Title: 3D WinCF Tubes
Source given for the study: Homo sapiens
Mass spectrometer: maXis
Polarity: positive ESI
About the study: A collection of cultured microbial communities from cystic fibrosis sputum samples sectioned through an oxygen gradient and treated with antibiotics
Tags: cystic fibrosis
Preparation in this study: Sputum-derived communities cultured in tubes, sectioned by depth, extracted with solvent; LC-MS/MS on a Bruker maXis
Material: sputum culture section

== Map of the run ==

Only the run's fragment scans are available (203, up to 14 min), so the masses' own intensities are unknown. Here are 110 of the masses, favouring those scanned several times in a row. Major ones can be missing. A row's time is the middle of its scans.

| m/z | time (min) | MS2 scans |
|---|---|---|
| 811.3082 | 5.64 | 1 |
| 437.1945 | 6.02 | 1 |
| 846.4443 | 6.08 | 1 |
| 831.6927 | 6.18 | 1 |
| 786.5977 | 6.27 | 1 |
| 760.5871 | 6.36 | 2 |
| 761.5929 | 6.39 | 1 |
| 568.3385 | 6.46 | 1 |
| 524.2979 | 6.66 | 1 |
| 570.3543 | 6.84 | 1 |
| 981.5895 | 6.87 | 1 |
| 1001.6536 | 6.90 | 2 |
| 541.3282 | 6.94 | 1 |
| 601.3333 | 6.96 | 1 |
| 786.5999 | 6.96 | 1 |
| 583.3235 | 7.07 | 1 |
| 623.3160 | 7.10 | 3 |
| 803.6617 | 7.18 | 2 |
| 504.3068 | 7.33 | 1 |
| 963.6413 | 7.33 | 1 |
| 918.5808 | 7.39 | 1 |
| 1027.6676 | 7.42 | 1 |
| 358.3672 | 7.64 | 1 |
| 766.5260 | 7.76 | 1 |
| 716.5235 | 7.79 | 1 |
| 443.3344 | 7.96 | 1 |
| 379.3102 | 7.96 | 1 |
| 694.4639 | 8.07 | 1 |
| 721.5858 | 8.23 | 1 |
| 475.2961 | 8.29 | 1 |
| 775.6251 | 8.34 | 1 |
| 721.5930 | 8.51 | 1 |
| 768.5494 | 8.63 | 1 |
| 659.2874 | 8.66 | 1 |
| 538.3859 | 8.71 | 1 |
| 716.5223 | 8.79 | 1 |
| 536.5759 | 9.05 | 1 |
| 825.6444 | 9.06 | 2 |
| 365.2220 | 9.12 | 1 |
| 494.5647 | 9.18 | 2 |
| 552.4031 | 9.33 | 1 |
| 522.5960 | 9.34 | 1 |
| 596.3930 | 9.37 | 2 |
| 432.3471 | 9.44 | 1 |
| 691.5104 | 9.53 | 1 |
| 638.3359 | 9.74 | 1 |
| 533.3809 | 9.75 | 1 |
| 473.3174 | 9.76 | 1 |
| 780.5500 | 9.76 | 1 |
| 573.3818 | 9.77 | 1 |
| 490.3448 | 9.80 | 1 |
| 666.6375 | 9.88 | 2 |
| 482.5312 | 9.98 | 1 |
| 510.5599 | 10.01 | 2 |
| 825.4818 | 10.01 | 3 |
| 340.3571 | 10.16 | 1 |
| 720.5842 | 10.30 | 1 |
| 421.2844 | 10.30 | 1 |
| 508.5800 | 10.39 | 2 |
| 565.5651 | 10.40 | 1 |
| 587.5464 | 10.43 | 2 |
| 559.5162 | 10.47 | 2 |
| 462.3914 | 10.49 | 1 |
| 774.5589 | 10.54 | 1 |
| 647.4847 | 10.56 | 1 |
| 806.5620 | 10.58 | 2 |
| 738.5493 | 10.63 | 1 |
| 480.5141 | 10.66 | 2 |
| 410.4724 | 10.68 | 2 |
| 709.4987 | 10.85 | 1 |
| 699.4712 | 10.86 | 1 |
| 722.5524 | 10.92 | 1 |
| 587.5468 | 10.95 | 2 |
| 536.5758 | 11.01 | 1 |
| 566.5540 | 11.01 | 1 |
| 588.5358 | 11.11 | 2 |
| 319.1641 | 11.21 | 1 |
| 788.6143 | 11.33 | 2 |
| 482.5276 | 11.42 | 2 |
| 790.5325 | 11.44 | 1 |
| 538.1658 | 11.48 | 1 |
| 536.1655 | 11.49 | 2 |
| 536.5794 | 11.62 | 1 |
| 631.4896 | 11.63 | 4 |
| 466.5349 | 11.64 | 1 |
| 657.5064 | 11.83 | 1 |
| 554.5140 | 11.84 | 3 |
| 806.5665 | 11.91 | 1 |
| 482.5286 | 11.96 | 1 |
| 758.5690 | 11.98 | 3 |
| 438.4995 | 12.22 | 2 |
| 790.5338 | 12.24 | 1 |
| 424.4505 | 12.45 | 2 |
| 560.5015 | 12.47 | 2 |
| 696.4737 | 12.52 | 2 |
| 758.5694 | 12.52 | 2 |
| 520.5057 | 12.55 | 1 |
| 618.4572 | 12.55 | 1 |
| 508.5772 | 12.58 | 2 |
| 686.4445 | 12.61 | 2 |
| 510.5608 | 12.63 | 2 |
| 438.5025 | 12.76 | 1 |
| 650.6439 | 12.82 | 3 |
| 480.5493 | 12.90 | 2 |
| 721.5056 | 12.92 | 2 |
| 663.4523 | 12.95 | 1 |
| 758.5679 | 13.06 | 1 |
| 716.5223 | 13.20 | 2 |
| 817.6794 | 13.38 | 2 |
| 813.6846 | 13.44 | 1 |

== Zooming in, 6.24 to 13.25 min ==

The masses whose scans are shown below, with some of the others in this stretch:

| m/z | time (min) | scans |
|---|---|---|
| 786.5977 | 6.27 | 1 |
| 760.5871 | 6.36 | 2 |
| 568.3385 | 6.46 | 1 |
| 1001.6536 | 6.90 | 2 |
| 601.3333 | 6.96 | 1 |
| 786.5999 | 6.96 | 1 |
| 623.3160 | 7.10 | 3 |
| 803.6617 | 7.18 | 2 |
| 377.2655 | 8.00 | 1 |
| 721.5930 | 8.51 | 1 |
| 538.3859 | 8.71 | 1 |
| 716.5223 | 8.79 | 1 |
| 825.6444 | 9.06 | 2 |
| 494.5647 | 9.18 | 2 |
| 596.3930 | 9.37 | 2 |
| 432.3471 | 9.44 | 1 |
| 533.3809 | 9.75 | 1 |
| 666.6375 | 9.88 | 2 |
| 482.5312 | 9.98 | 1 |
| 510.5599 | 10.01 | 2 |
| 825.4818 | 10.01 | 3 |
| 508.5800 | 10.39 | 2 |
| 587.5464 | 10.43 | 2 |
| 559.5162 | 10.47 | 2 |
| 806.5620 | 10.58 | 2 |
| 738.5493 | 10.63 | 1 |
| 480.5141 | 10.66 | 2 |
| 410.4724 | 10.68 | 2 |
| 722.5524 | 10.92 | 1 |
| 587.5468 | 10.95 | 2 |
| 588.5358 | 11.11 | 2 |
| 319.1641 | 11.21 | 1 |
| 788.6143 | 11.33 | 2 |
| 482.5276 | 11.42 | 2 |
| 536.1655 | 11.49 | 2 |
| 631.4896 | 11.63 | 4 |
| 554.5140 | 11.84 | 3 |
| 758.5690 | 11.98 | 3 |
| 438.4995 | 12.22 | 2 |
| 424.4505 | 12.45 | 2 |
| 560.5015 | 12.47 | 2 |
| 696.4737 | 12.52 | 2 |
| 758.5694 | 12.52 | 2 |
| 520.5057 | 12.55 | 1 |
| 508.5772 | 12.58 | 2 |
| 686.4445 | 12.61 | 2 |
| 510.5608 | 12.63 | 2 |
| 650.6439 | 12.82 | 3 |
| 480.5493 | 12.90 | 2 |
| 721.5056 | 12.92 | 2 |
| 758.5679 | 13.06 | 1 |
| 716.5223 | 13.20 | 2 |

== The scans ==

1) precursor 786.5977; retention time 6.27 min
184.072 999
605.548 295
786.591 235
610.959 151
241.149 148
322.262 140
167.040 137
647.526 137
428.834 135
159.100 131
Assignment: Lipid: PC 36:2 (C44H84NO8P, [M+H]+).
Peak formulas, by exact mass: m/z 786.591 precursor; m/z 605.548 C39H73O4+; m/z 159.100 C8H15O3+

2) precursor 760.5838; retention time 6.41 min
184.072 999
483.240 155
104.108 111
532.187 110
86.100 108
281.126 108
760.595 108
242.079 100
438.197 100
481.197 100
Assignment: phosphatidylcholine; PC 34:1; C42H82NO8P; [M+H]+.

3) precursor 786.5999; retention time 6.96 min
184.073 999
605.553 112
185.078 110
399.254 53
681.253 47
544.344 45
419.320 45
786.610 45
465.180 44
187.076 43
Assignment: PC 36:2, C44H84NO8P, [M+H]+; phosphatidylcholine by its class-specific fragments.
Peak formulas, by exact mass: m/z 605.553 C39H73O4+; m/z 187.076 C12H11O2+

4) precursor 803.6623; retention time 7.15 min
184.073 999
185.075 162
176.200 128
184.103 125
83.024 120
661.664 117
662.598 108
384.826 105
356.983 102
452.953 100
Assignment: Composition C45H92N2O7P+; not identified further.

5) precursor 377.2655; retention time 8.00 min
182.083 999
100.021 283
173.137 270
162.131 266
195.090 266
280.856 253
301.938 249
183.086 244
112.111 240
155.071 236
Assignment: Low-mass fragments fit 112.111 C7H14N+. No formula scored well. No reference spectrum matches.

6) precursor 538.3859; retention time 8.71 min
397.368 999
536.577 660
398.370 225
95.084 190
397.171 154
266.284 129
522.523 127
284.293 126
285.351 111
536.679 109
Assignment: lysophosphatidylethanolamine; LPE 22:0; C27H56NO7P; [M+H]+.
Peak formulas, by exact mass: m/z 397.368 C25H49O3+; m/z 284.293 C18H38NO+; m/z 266.284 C18H36N+; m/z 95.084 C7H11+

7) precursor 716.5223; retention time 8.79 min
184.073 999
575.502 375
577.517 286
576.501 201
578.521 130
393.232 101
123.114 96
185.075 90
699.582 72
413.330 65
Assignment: Composition C39H75NO8P+; not identified further. Class: Glycerophospholipids.
Peak formulas, by exact mass: m/z 577.517 C37H69O4+; m/z 575.502 C37H67O4+

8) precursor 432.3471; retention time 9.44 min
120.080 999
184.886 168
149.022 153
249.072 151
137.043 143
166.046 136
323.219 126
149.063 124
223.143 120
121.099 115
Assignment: Composition C27H46NO3+; not identified further.

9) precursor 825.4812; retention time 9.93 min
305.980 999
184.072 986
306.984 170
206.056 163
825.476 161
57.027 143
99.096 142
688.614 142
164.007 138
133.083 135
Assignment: No formula scored well. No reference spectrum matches.

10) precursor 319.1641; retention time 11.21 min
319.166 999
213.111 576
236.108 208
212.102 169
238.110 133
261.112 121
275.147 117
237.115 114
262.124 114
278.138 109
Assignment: Ranked ion formulas (unconfirmed): C17H23N2O4+, score 0.29. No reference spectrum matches.

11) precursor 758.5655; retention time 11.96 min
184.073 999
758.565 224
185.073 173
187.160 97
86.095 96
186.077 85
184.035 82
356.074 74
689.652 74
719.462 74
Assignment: Level 3: PC 34:2 | C42H80NO8P | [M+H]+.
Peak formulas, by exact mass: m/z 758.565 precursor; m/z 184.035 C4H11NO5P+; m/z 86.095 C5H12N+

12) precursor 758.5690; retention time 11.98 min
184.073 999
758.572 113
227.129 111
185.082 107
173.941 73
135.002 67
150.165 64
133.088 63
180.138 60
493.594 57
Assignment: [M+H]+ of PC 34:2, C42H80NO8P.
Peak formulas, by exact mass: m/z 758.572 precursor; m/z 227.129 C12H19O4+; m/z 180.138 C11H18NO+

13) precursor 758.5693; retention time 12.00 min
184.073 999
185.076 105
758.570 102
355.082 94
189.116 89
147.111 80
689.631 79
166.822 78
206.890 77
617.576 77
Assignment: [M+H]+ of PC 34:2, C42H80NO8P (rule-based lipid annotation). Only the total of carbons and double bonds is known.

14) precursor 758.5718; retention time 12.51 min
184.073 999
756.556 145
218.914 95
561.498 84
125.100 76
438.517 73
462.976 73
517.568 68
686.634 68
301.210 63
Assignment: Composition C42H81NO8P+; not identified further.
Peak formulas, by exact mass: m/z 517.568 C37H73+

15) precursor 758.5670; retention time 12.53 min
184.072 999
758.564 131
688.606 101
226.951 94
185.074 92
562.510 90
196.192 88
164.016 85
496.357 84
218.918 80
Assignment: Level 3: PC 34:2 | C42H80NO8P | [M+H]+.
Peak formulas, by exact mass: m/z 758.564 precursor; m/z 496.357 C28H51NO4P+

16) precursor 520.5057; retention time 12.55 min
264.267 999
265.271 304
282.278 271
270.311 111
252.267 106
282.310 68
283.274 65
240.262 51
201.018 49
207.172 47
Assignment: The fragments point to ceramide: Cer 18:1;O2/16:0, C34H67NO3, [M+H-H2O]+.
Peak formulas, by exact mass: m/z 282.278 C18H36NO+; m/z 264.267 C18H34N+; m/z 252.267 C17H34N+

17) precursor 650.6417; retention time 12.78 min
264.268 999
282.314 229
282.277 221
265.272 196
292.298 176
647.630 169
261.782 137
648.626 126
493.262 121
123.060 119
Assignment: Lipid: Cer 18:1;O2/24:0 (C42H83NO3, [M+H]+).
Peak formulas, by exact mass: m/z 292.298 C20H38N+; m/z 282.314 C19H40N+; m/z 282.277 C18H36NO+; m/z 264.268 C18H34N+

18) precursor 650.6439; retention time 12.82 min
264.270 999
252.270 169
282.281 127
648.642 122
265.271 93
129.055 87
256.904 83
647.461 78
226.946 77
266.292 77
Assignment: [M+H]+ of Cer 18:1;O2/24:0, C42H83NO3 (rule-based lipid annotation).
Peak formulas, by exact mass: m/z 264.270 C18H34N+; m/z 129.055 C6H9O3+

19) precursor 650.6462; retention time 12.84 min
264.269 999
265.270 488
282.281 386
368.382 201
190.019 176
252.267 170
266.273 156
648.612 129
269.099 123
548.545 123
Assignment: [M+H]+ of Cer 18:1;O2/24:0, C42H83NO3 (rule-based lipid annotation). Double-bond positions are not determined.
Peak formulas, by exact mass: m/z 264.269 C18H34N+; m/z 252.267 C17H34N+

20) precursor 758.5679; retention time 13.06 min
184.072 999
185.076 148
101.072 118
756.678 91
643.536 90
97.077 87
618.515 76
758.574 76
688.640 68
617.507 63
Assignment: PC 34:2, C42H80NO8P, [M+H]+; phosphatidylcholine by its class-specific fragments.
Peak formulas, by exact mass: m/z 758.574 precursor; m/z 618.515 C35H73NO5P+

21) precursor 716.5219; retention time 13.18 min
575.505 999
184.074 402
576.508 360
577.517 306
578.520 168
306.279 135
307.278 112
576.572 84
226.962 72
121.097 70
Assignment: Composition C39H75NO8P+; not identified further.
Peak formulas, by exact mass: m/z 577.517 C37H69O4+; m/z 576.572 C38H74NO2+; m/z 575.505 C37H67O4+; m/z 306.279 C20H36NO+

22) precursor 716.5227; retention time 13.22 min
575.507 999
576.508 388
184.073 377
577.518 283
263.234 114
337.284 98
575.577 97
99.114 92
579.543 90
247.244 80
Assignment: Composition C39H75NO8P+; not identified further. Class: Glycerophospholipids.
Peak formulas, by exact mass: m/z 577.518 C37H69O4+; m/z 575.507 C37H67O4+; m/z 337.284 C18H42O3P+; m/z 263.234 C18H31O+

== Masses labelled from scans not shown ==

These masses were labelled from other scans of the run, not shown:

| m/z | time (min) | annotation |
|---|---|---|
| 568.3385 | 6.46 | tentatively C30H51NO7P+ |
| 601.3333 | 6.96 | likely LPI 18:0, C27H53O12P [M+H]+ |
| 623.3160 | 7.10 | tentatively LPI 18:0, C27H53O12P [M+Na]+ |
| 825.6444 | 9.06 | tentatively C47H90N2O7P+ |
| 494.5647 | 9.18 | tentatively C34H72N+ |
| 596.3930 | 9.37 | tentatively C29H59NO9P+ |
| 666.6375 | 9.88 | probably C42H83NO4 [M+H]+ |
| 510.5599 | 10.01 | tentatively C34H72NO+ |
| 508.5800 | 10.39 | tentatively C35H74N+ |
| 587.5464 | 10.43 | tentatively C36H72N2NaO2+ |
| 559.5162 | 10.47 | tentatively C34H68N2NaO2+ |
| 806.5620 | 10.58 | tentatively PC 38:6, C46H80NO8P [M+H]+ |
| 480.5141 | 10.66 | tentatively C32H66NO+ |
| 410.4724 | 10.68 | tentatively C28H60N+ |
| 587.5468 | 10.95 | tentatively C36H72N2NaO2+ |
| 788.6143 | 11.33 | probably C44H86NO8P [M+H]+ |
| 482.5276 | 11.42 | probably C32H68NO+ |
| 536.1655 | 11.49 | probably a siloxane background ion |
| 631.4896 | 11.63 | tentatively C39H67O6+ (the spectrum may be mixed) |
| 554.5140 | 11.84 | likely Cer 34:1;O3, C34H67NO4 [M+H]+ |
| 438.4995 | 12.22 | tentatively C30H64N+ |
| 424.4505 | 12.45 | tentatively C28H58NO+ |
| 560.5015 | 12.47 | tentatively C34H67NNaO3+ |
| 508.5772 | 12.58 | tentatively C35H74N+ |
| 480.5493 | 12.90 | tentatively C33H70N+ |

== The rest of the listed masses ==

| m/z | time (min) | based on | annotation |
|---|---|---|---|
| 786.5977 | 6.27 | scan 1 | PC 36:2, C44H84NO8P [M+H]+ |
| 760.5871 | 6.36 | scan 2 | PC 34:1, C42H82NO8P [M+H]+ |
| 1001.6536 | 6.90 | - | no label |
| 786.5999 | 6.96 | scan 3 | PC 36:2, C44H84NO8P [M+H]+ |
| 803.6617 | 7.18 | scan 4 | C45H92N2O7P+ |
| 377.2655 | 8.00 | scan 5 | no label |
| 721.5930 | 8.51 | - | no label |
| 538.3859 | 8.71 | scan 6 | LPE 22:0, C27H56NO7P [M+H]+ |
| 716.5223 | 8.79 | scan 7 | C39H75NO8P+ |
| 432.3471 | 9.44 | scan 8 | probably C27H46NO3+ |
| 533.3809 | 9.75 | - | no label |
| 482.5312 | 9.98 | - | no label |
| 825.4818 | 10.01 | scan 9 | no label |
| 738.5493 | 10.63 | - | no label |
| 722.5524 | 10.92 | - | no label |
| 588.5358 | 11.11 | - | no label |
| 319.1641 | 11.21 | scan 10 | no label |
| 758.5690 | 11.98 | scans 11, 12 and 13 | PC 34:2, C42H80NO8P [M+H]+ |
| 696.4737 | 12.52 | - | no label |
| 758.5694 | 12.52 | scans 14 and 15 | PC 34:2, C42H80NO8P [M+H]+ |
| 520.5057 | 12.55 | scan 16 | Cer 18:1;O2/16:0, C34H67NO3 [M+H-H2O]+ |
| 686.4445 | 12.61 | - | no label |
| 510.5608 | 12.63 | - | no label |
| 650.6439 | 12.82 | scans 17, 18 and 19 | Cer 18:1;O2/24:0, C42H83NO3 [M+H]+ |
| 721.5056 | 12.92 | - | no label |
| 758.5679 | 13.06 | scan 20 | PC 34:2, C42H80NO8P [M+H]+ |
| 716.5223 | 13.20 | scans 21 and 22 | C39H75NO8P+ |